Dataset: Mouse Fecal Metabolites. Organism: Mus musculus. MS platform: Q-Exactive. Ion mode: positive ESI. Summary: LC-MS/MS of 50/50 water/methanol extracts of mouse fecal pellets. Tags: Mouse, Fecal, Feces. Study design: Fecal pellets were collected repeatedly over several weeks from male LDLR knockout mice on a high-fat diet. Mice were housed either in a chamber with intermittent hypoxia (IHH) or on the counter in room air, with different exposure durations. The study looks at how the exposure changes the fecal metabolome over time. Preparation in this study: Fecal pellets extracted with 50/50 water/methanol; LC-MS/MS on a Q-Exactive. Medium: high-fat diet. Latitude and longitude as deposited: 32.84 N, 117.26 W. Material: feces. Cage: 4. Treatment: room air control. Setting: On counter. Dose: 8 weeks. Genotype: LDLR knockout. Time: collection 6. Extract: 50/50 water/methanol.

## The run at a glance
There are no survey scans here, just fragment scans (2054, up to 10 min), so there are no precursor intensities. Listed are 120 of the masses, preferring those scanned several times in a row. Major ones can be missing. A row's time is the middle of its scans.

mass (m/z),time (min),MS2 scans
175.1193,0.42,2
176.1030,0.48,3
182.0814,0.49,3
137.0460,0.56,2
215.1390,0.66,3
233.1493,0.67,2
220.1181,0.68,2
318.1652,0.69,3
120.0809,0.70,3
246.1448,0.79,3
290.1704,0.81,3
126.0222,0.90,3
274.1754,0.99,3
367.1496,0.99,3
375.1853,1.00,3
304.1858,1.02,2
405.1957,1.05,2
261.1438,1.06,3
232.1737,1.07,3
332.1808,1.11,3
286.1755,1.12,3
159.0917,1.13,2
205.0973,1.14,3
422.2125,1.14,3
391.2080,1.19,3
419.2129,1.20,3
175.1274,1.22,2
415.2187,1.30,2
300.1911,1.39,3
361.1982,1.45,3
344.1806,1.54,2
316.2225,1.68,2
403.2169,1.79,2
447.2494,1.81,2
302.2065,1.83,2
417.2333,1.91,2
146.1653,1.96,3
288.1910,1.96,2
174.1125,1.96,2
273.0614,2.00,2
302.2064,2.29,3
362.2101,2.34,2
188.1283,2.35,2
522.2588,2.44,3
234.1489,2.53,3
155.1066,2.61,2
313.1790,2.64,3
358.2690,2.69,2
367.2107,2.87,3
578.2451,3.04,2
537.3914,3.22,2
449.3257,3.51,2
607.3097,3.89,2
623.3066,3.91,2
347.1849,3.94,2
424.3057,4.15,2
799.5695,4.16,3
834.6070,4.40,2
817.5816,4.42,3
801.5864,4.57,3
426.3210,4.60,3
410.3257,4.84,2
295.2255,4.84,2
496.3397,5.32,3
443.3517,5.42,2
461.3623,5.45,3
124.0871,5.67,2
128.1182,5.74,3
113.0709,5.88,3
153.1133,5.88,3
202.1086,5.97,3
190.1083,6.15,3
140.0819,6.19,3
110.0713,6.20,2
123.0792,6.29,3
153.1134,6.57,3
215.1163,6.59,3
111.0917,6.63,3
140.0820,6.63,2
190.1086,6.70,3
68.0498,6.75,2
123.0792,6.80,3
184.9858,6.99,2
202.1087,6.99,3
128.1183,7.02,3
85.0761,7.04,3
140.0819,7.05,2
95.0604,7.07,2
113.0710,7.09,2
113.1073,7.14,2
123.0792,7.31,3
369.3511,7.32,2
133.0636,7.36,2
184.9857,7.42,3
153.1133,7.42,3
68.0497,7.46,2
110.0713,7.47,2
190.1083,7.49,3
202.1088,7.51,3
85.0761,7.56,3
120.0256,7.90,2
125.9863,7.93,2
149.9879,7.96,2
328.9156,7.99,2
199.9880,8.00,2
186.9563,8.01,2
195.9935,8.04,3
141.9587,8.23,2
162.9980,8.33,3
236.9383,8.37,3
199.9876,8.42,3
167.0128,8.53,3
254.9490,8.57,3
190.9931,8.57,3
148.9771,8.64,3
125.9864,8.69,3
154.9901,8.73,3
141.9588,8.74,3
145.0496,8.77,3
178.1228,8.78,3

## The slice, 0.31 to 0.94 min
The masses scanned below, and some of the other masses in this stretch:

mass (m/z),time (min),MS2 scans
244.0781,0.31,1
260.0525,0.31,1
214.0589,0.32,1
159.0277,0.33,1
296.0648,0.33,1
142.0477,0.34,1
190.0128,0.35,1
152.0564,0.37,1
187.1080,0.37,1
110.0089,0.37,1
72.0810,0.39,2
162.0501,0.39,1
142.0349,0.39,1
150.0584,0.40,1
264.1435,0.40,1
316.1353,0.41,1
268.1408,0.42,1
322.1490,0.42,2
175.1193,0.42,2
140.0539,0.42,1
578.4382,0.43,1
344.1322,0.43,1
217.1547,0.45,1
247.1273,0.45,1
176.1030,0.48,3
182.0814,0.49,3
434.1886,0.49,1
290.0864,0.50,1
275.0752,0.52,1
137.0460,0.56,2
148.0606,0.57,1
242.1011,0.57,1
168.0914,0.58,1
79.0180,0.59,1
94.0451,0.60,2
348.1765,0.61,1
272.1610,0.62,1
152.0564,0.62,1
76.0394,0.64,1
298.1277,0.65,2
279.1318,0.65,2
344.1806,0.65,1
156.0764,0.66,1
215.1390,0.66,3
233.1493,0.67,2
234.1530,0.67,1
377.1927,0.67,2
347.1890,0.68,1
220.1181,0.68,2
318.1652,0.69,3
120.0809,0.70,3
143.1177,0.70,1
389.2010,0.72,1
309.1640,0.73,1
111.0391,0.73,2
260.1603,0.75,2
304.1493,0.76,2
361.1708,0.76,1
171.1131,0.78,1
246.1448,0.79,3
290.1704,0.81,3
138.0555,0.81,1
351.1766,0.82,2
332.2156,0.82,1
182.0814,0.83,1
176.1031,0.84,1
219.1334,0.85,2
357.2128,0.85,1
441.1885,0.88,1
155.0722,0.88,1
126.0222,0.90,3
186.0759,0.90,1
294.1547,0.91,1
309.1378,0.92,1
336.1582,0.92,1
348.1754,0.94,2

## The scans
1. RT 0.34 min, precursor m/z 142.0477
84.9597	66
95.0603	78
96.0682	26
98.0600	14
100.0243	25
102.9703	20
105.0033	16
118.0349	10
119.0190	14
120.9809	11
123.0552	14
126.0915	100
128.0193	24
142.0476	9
Best ion formula, uncertain: C4H9NNaO3+. Another ion of the same compound would help confirm this.

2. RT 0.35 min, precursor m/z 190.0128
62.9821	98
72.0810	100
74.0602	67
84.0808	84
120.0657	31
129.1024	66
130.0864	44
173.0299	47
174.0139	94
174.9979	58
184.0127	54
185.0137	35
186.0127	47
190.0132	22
Best ion formula, uncertain: C5H5KN5O+. Another ion of the same compound would help confirm this. Some main peaks are unassigned, so the spectrum may be mixed.

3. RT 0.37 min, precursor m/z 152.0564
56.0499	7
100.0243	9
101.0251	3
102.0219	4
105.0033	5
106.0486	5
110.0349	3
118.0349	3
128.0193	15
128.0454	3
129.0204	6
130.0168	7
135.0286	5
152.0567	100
The ion is C5H6N5O+.

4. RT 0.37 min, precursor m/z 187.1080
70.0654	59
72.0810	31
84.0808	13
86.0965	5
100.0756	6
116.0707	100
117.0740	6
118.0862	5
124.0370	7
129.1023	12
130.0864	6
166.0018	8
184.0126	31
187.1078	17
Likely Alanyl-proline, CC(N)C(=O)N1CCCC1C(=O)O or a close isomer (C8H14N2O3, [M+H]+). Confidence 0.73. Likely class: Carboxylic acids and derivatives.
Assigned peaks: m/z 70.0654 C4H8N+ loss of C4H7NO3 | m/z 72.0810 C4H10N+ loss of C4H5NO3 | m/z 84.0808 C5H10N+ loss of C3H5NO3 | m/z 86.0965 C5H12N+ loss of C3H3NO3 | m/z 100.0756 C5H10NO+ loss of C3H5NO2 | m/z 116.0707 C5H10NO2+ loss of C3H5NO | m/z 118.0862 C5H12NO2+ loss of C3H3NO | m/z 129.1023 C6H13N2O+ loss of C2H2O2 | m/z 130.0864 C6H12NO2+ loss of C2H3NO | m/z 187.1078 C8H15N2O3+ (precursor)

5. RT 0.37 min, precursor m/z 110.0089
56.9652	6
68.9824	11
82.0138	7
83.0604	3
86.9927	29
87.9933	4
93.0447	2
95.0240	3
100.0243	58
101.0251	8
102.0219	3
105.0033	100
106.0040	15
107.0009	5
Reads as magnesium adduct ion (MgC3H4NO2+). Confidence 0.96.

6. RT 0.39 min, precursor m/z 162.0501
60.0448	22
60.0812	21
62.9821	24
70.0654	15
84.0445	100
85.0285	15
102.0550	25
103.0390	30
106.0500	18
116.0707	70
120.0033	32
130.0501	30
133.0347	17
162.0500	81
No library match. No confident formula. Mass differences fit C3H6 to 120.0033. Small ions: 106.0500 C3H8NO3+, 84.0445 C4H6NO+, 60.0448 C2H6NO+.

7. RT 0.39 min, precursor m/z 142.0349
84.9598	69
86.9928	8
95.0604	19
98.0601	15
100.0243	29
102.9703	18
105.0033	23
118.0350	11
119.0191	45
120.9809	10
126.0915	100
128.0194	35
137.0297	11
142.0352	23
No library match. No confident formula. Mass differences fit C2H2O to 100.0243.

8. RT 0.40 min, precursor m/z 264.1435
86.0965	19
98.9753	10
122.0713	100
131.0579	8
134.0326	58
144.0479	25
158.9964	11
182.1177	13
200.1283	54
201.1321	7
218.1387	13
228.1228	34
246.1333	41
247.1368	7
The ion is C11H22NO6+. A better scan would help confirm this.

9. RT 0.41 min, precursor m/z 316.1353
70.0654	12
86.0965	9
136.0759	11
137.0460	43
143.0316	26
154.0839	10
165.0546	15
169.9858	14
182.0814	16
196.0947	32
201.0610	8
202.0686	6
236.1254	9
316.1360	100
Best ion formula, uncertain: C12H23NNaO7+. Confidence 0.87.
Assigned peaks: m/z 70.0654 C4H8N+ | m/z 86.0965 C5H12N+ | m/z 136.0759 C8H10NO+ | m/z 143.0316 C4H8NaO4+ loss of C8H15NO3 | m/z 154.0839 C6H13NNaO2+ loss of C6H10O5 | m/z 165.0546 C9H9O3+ | m/z 182.0814 C9H12NO3+ | m/z 196.0947 C8H15NNaO3+ loss of C4H8O4 | m/z 202.0686 C6H13NNaO5+ loss of C6H10O2 | m/z 236.1254 C11H19NNaO3+ loss of CH4O4 | m/z 316.1360 C12H23NNaO7+ (precursor)

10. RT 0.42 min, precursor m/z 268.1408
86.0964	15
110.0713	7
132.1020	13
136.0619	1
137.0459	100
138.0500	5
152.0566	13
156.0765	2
Best ion formula, uncertain: C10H22NO7+. Another ion of the same compound would help confirm this.

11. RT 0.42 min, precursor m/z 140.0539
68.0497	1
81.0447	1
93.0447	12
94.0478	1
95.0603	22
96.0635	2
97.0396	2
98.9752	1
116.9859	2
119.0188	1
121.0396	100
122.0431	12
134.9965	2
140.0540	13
[M+H]+ of C6H6N2O2; best candidate, uncertain: Urocanic acid, O=C(O)C=Cc1cnc[nH]1. What was isolated is the M+1 isotope of that ion. Confidence 0.66.

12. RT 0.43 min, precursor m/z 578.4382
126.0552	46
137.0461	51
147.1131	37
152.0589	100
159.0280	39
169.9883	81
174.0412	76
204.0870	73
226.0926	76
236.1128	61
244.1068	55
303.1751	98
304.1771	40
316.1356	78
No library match. No confident formula.

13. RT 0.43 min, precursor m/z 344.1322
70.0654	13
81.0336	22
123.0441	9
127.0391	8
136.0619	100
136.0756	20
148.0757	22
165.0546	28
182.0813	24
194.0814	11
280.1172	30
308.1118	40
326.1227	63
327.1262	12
The ion is C15H22NO8+. Confidence 1.00.
Assigned peaks: m/z 70.0654 C4H8N+ | m/z 81.0336 C5H5O+ | m/z 123.0441 C7H7O2+ | m/z 127.0391 C6H7O3+ | m/z 136.0756 C8H10NO+ | m/z 148.0757 C9H10NO+ loss of C6H12O7 | m/z 165.0546 C9H9O3+ loss of C6H13NO5 | m/z 182.0813 C9H12NO3+ loss of C6H10O5 | m/z 194.0814 C10H12NO3+ loss of C5H10O5 | m/z 280.1172 C14H18NO5+ loss of CH2O2 + H2O | m/z 308.1118 C15H18NO6+ loss of 2 H2O | m/z 326.1227 C15H20NO7+ loss of H2O

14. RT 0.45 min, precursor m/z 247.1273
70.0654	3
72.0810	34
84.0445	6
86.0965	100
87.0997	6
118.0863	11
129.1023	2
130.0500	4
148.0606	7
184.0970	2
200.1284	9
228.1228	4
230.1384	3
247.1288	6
[M+H]+ of C10H18N2O5; a weak lead is aspartylleucine, CC(C)CC(NC(=O)C(N)CC(=O)O)C(=O)O or something close to it. Confidence 0.57.
Assigned peaks: m/z 72.0810 C4H10N+ loss of C6H9NO5 | m/z 84.0445 C4H6NO+ loss of C6H13NO4 | m/z 86.0965 C5H12N+ loss of C5H7NO5 | m/z 118.0863 C5H12NO2+ loss of C5H7NO3 | m/z 148.0606 C5H10NO4+ loss of C5H9NO | m/z 247.1288 C10H19N2O5+ (precursor)

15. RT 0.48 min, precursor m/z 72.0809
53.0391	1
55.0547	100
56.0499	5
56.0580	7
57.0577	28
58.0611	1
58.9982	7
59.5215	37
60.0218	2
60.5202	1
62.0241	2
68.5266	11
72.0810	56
Best ion formula, uncertain: C4H10N+. Confidence 0.87.
Assigned peaks: m/z 55.0547 C4H7+ loss of NH3 | m/z 56.0499 C3H6N+ loss of CH4 | m/z 72.0810 C4H10N+ (precursor)

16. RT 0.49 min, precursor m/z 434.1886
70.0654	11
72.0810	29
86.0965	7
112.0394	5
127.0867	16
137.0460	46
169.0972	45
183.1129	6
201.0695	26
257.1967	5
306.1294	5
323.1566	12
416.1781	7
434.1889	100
Ion C17H32N5O4S2+, likely [M+H]+ of C17H31N5O4S2; structure open. A better scan would help confirm this. Confidence 0.81.
Assigned peaks: m/z 70.0654 C4H8N+ | m/z 72.0810 C4H10N+ | m/z 86.0965 C5H12N+ | m/z 112.0394 C5H6NO2+ | m/z 127.0867 C6H11N2O+ | m/z 169.0972 C8H13N2O2+ | m/z 183.1129 C9H15N2O2+ | m/z 257.1967 C12H25N4O2+ loss of C5H7NO2S2 | m/z 306.1294 C12H24N3O2S2+ loss of C5H8N2O2 | m/z 323.1566 C12H27N4O2S2+ loss of C5H5NO2 | m/z 416.1781 C17H30N5O3S2+ loss of H2O | m/z 434.1889 C17H32N5O4S2+ (precursor)

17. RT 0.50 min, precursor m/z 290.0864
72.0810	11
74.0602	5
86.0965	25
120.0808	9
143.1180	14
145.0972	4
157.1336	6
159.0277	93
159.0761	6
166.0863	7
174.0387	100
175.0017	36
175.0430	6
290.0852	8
Ion C10H13N5NaO4+, likely [M+Na]+ of C10H13N5O4; structure open. Confidence 0.93.
Assigned peaks: m/z 72.0810 C4H10N+ | m/z 74.0602 C3H8NO+ | m/z 120.0808 C8H10N+ loss of C2H3N4NaO4 | m/z 159.0277 C5H4N4NaO+ loss of C5H9NO3 | m/z 159.0761 C6H11N2O3+ loss of C4H2N3NaO | m/z 174.0387 C5H5N5NaO+ loss of C5H8O3 | m/z 290.0852 C10H13N5NaO4+ (precursor)

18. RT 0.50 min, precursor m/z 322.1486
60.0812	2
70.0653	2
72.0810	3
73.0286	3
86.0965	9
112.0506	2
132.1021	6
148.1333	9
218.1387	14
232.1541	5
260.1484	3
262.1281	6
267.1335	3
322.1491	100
Best ion formula, uncertain: C13H24NO8+. Confidence 0.76.
Assigned peaks: m/z 60.0812 C3H10N+ | m/z 70.0653 C4H8N+ | m/z 72.0810 C4H10N+ | m/z 73.0286 C3H5O2+ | m/z 86.0965 C5H12N+ | m/z 132.1021 C6H14NO2+ loss of C7H10O6 | m/z 148.1333 C7H18NO2+ loss of C6H6O6 | m/z 218.1387 C10H20NO4+ loss of C3H4O4 | m/z 232.1541 C11H22NO4+ loss of C2H2O4 | m/z 260.1484 C12H22NO5+ loss of CH2O3 | m/z 262.1281 C11H20NO6+ loss of C2H4O2 | m/z 322.1491 C13H24NO8+ (precursor)

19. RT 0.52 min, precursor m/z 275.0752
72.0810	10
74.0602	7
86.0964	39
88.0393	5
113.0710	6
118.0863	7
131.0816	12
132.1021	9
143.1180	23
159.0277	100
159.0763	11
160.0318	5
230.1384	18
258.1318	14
[M+Na]+ of C10H12N4O4; best candidate, uncertain: Deoxyinosine, O=c1[nH]cnc2c1ncn2C1CC(O)C(CO)O1. A better scan would help confirm this. Confidence 0.68.
Possible structures for C10H12N4O4 [M+Na]+ (probability): 0.68 Deoxyinosine, O=c1[nH]cnc2c1ncn2C1CC(O)C(CO)O1 | 0.32 something else
Assigned peaks: m/z 72.0810 C4H10N+ | m/z 74.0602 C3H8NO+ | m/z 88.0393 C3H6NO2+ loss of C7H6N3NaO2 | m/z 113.0710 C5H9N2O+ loss of C5H3N2NaO3 | m/z 159.0277 C5H4N4NaO+ loss of C5H8O3 | m/z 159.0763 C6H11N2O3+ loss of C4HN2NaO

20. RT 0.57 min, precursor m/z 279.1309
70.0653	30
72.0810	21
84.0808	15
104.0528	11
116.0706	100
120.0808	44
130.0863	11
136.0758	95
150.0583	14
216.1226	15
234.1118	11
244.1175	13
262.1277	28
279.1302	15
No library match. Formula candidates: C9H19N4O6+, score 0.26. Small ions: 120.0808 C8H10N+, 116.0706 C5H10NO2+, 84.0808 C5H10N+, 72.0810 C4H10N+, 70.0653 C4H8N+.

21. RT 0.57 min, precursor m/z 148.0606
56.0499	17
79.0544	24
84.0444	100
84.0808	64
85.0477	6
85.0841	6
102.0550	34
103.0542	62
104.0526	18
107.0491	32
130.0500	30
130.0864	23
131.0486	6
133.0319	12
Best structure, with high confidence: glutamic acid, NC(CCC(=O)O)C(=O)O (C5H9NO4, [M+H]+).

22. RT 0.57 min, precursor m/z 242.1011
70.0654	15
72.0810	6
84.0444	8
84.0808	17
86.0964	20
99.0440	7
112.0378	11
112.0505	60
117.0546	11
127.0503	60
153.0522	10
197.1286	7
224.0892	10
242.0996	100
The ion is C9H17NNaO5+. Confidence 0.90.
Assigned peaks: m/z 70.0654 C4H8N+ loss of C5H9NaO5 | m/z 72.0810 C4H10N+ loss of C5H7NaO5 | m/z 84.0444 C4H6NO+ loss of C5H11NaO4 | m/z 84.0808 C5H10N+ loss of C4H7NaO5 | m/z 86.0964 C5H12N+ loss of C4H5NaO5 | m/z 99.0440 C5H7O2+ loss of C4H10NNaO3 | m/z 112.0378 C3H7NNaO2+ loss of C6H10O3 | m/z 117.0546 C5H9O3+ loss of C4H8NNaO2 | m/z 153.0522 C6H10NaO3+ loss of C3H7NO2 | m/z 224.0892 C9H15NNaO4+ loss of H2O | m/z 242.0996 C9H17NNaO5+ (precursor)

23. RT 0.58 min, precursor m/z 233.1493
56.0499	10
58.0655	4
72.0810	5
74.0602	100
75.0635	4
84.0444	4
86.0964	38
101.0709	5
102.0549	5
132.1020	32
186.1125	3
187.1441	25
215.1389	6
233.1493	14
Ion C10H21N2O4+, likely [M+H]+ of C10H20N2O4; structure open. Confidence 0.98. Likely class: Carboxylic acids and derivatives.
Assigned peaks: m/z 56.0499 C3H6N+ loss of C7H15NO4 | m/z 72.0810 C4H10N+ loss of C6H11NO4 | m/z 74.0602 C3H8NO+ loss of C7H13NO3 | m/z 86.0964 C5H12N+ loss of C5H9NO4 | m/z 101.0709 C4H9N2O+ loss of C6H12O3 | m/z 102.0549 C4H8NO2+ loss of C6H13NO2 | m/z 132.1020 C6H14NO2+ loss of C4H7NO2 | m/z 187.1441 C9H19N2O2+ loss of CH2O2 | m/z 215.1389 C10H19N2O3+ loss of H2O | m/z 233.1493 C10H21N2O4+ (precursor)

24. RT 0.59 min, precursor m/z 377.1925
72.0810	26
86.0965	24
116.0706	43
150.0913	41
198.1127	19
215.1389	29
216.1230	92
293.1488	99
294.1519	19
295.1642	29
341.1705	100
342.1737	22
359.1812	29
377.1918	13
Ion C16H29N2O8+, likely [M+H]+ of C16H28N2O8; structure open. Confidence 0.88.
Possible structures for C16H28N2O8 [M+H]+ (probability): 0.09 CC(C)C(NCC(=O)C(O)C(O)C(O)CO)C(=O)N1CCCC1C(=O)O (in silico) | 0.05 CC(C)C(NCC1(O)OC(CO)C(O)C1O)C(=O)N1CCCC1C(=O)O (in silico) | 0.86 something else
Assigned peaks: m/z 72.0810 C4H10N+ | m/z 86.0965 C5H12N+ | m/z 116.0706 C5H10NO2+ | m/z 150.0913 C9H12NO+ | m/z 198.1127 C10H16NO3+ loss of C6H13NO5 | m/z 215.1389 C10H19N2O3+ loss of C6H10O5 | m/z 216.1230 C10H18NO4+ loss of C6H11NO4 | m/z 293.1488 C15H21N2O4+ | m/z 295.1642 C15H23N2O4+ | m/z 341.1705 C16H25N2O6+ loss of 2 H2O | m/z 359.1812 C16H27N2O7+ loss of H2O | m/z 377.1918 C16H29N2O8+ (precursor)

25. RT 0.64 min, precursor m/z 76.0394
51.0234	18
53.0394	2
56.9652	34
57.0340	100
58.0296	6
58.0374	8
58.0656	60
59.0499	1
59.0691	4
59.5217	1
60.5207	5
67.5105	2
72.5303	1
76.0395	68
The ion is C2H6NO2+. Some main peaks are unassigned, so the spectrum may be mixed.

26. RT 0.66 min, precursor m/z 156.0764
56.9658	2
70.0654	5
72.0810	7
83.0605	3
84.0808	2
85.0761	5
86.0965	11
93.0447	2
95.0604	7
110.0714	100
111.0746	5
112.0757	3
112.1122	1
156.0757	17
Likely histidine, NC(Cc1c[nH]cn1)C(=O)O (C6H9N3O2, [M+H]+). Confidence 0.80.
Possible structures for C6H9N3O2 [M+H]+ (probability): 0.80 histidine, NC(Cc1c[nH]cn1)C(=O)O | 0.20 something else
Assigned peaks: m/z 70.0654 C4H8N+ loss of C2H2N2O2 | m/z 72.0810 C4H10N+ loss of C2N2O2 | m/z 85.0761 C4H9N2+ loss of C2HNO2 | m/z 95.0604 C5H7N2+ loss of CH3NO2 | m/z 110.0714 C5H8N3+ histidine immonium | m/z 156.0757 C6H10N3O2+ (precursor)

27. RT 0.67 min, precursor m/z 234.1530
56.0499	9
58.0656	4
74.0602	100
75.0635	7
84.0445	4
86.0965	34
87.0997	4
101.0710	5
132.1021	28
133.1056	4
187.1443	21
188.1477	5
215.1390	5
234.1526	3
[M+H]+ of C10H20N2O4; a weak lead is Ile-Thr, CCC(C)C(N)C(=O)NC(C(=O)O)C(C)O or something close to it. What was isolated is the M+1 isotope of that ion. Confidence 0.50.

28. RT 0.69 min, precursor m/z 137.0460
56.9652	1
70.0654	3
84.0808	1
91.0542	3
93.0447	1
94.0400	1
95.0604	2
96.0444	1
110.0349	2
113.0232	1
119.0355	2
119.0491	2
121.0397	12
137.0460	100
Ion C5H5N4O+, likely [M+H]+ of C5H4N4O; structure open.

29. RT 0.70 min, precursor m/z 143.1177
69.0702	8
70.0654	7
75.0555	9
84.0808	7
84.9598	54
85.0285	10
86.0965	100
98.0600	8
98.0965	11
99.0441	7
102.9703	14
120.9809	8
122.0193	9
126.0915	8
Best ion formula, uncertain: C7H15N2O+. Confidence 0.81.
Assigned peaks: m/z 69.0702 C5H9+ loss of C2H6N2O | m/z 70.0654 C4H8N+ loss of C3H7NO | m/z 75.0555 C2H7N2O+ loss of C5H8 | m/z 84.0808 C5H10N+ loss of C2H5NO | m/z 86.0965 C5H12N+ loss of C2H3NO | m/z 98.0600 C5H8NO+ loss of C2H7N | m/z 98.0965 C6H12N+ loss of CH3NO | m/z 126.0915 C7H12NO+ loss of NH3

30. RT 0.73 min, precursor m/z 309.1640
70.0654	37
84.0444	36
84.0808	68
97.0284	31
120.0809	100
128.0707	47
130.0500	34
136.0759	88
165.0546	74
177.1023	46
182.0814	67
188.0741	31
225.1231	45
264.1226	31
Ion C12H25N2O7+, likely [M+H]+ of C12H24N2O7; structure open. Confidence 0.74.
Possible structures for C12H24N2O7 [M+H]+ (probability): 0.18 fructosyl-lysine, NC(CCCCNCC(=O)C(O)C(O)C(O)CO)C(=O)O | 0.04 NC(CCCCNC1OC(CO)C(O)C(O)C1O)C(=O)O | 0.78 something else
Assigned peaks: m/z 70.0654 C4H8N+ | m/z 84.0444 C4H6NO+ | m/z 84.0808 C5H10N+ | m/z 97.0284 C5H5O2+ | m/z 120.0809 C8H10N+ | m/z 128.0707 C6H10NO2+ loss of C6H15NO5 | m/z 130.0500 C5H8NO3+ loss of C7H17NO4 | m/z 136.0759 C8H10NO+ | m/z 165.0546 C9H9O3+ | m/z 177.1023 C10H13N2O+ | m/z 182.0814 C9H12NO3+ | m/z 225.1231 C11H17N2O3+

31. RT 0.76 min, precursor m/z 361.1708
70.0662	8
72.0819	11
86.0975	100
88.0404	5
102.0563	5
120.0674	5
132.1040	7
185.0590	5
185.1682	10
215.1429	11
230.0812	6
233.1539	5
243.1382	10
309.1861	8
The ion is C14H25N4O7+. A better scan would help confirm this.

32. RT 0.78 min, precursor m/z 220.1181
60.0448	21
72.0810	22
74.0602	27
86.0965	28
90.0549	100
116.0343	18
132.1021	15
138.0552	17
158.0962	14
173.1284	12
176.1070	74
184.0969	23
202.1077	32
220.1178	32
Likely pantothenic acid, CC(C)(CO)C(O)C(=O)NCCC(=O)O (C9H17NO5, [M+H]+). Confidence 0.81.
Possible structures for C9H17NO5 [M+H]+ (probability): 0.81 pantothenic acid, CC(C)(CO)C(O)C(=O)NCCC(=O)O | 0.04 CC(C)(CO)C(O)C(=O)OCCC(N)=O | 0.15 something else
Assigned peaks: m/z 60.0448 C2H6NO+ loss of C7H12O4 | m/z 72.0810 C4H10N+ loss of C5H8O5 | m/z 74.0602 C3H8NO+ loss of C6H10O4 | m/z 86.0965 C5H12N+ loss of C4H6O5 | m/z 90.0549 C3H8NO2+ loss of C6H10O3 | m/z 116.0343 C4H6NO3+ loss of C5H12O2 | m/z 132.1021 C6H14NO2+ loss of C3H4O3 | m/z 138.0552 C7H8NO2+ | m/z 184.0969 C9H14NO3+ loss of 2 H2O | m/z 202.1077 C9H16NO4+ loss of H2O | m/z 220.1178 C9H18NO5+ (precursor)

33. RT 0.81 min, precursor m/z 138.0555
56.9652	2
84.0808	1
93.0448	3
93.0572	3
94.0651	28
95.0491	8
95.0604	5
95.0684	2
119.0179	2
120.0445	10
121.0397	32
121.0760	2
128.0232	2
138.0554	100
The ion is C7H8NO2+. Possibly formed in the source. Confidence 1.00.
Assigned peaks: m/z 94.0651 C6H8N+ loss of CO2 | m/z 95.0491 C6H7O+ loss of HNCO | m/z 120.0445 C7H6NO+ loss of H2O | m/z 138.0554 C7H8NO2+ (precursor)

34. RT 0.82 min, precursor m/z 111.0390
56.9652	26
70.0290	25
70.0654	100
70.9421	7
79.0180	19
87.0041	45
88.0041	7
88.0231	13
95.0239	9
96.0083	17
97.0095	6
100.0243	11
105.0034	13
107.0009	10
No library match. No confident formula.

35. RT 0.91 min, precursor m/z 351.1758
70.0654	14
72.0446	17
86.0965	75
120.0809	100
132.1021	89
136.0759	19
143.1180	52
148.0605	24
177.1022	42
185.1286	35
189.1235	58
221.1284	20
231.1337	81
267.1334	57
Ion C14H27N2O8+, likely [M+H]+ of C14H26N2O8; structure open. Confidence 0.71.
Assigned peaks: m/z 70.0654 C4H8N+ | m/z 72.0446 C3H6NO+ | m/z 86.0965 C5H12N+ | m/z 120.0809 C8H10N+ | m/z 132.1021 C6H14NO2+ | m/z 136.0759 C8H10NO+ | m/z 143.1180 C7H15N2O+ | m/z 148.0605 C5H10NO4+ | m/z 177.1022 C10H13N2O+ | m/z 185.1286 C9H17N2O2+ loss of C5H10O6 | m/z 189.1235 C8H17N2O3+ loss of C6H10O5 | m/z 221.1284 C12H17N2O2+ | m/z 231.1337 C10H19N2O4+ loss of C4H8O4 | m/z 267.1334 C13H19N2O4+

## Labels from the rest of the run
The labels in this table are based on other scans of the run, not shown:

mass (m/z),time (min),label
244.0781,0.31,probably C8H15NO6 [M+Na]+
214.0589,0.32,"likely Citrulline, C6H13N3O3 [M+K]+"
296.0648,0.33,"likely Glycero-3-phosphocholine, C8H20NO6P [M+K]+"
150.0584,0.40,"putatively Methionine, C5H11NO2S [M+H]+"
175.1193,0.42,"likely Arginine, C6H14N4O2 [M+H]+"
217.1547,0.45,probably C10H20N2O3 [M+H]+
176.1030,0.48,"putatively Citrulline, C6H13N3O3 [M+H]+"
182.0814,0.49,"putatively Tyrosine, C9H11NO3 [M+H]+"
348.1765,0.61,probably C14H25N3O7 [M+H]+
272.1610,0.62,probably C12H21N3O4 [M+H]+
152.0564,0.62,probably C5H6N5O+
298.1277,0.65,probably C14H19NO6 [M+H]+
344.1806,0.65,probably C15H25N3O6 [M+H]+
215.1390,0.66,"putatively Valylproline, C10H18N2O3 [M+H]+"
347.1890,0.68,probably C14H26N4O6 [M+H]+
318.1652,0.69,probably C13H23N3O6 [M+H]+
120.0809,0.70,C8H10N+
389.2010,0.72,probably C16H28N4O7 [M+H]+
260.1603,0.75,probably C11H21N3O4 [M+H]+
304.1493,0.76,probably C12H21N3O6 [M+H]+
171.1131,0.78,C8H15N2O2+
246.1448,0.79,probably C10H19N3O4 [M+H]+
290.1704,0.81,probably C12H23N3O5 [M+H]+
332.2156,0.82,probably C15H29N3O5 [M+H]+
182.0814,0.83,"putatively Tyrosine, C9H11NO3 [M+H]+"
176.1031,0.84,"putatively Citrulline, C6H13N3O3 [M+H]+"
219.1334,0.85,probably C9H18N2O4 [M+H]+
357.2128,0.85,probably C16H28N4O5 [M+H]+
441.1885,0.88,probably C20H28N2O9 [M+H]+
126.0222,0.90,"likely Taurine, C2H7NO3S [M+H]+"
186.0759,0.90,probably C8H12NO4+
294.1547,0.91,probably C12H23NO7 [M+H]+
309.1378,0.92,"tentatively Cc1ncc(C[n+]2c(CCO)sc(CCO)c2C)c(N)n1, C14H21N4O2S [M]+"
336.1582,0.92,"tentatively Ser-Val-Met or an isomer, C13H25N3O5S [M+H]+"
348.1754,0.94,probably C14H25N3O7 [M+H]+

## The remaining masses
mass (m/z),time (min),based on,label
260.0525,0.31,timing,probably [M+K]+ of the molecule that gives 244.0781 (C8H15NO6)
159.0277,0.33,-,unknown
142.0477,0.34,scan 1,tentatively C4H9NNaO3+
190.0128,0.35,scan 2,tentatively C5H5KN5O+ (the spectrum may be mixed)
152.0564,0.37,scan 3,probably C5H6N5O+
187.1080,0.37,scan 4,"likely Alanyl-proline or an isomer, C8H14N2O3 [M+H]+"
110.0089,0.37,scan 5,probably a magnesium adduct ion
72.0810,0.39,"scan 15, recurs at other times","tentatively C4H10N+ (perhaps background, or a peak's tail)"
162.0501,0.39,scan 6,unknown
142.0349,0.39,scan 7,unknown
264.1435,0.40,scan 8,probably C11H22NO6+
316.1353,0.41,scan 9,tentatively C12H23NNaO7+
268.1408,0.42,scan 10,tentatively C10H22NO7+
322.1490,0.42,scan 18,tentatively C13H24NO8+
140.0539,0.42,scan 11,perhaps an isotope peak of C6H7N2O2+
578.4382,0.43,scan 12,unknown
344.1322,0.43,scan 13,C15H22NO8+
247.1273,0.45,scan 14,"tentatively aspartylleucine or an isomer, C10H18N2O5 [M+H]+"
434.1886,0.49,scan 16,probably C17H31N5O4S2 [M+H]+
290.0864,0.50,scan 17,probably C10H13N5O4 [M+Na]+
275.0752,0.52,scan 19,"tentatively Deoxyinosine, C10H12N4O4 [M+Na]+"
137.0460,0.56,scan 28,probably C5H4N4O [M+H]+
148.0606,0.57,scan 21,"likely glutamic acid, C5H9NO4 [M+H]+"
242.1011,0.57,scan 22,C9H17NNaO5+
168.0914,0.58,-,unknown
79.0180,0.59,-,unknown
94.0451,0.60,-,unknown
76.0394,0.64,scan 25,probably C2H6NO2+ (the spectrum may be mixed)
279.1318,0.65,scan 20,unknown
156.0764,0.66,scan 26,"likely histidine, C6H9N3O2 [M+H]+"
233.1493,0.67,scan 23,probably C10H20N2O4 [M+H]+
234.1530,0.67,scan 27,perhaps an isotope peak of C10H21N2O4+
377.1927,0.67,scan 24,probably C16H28N2O8 [M+H]+
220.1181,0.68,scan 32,"likely pantothenic acid, C9H17NO5 [M+H]+"
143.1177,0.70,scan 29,tentatively C7H15N2O+
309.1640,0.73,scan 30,probably C12H24N2O7 [M+H]+
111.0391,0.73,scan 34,unknown
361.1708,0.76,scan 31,probably C14H25N4O7+
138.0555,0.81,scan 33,C7H8NO2+
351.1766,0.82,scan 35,probably C14H26N2O8 [M+H]+
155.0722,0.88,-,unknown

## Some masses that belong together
- At 0.31 min, 2 masses probably come from one molecule, C8H15NO6: 244.0781 [M+Na]+ and 260.0525 [M+K]+.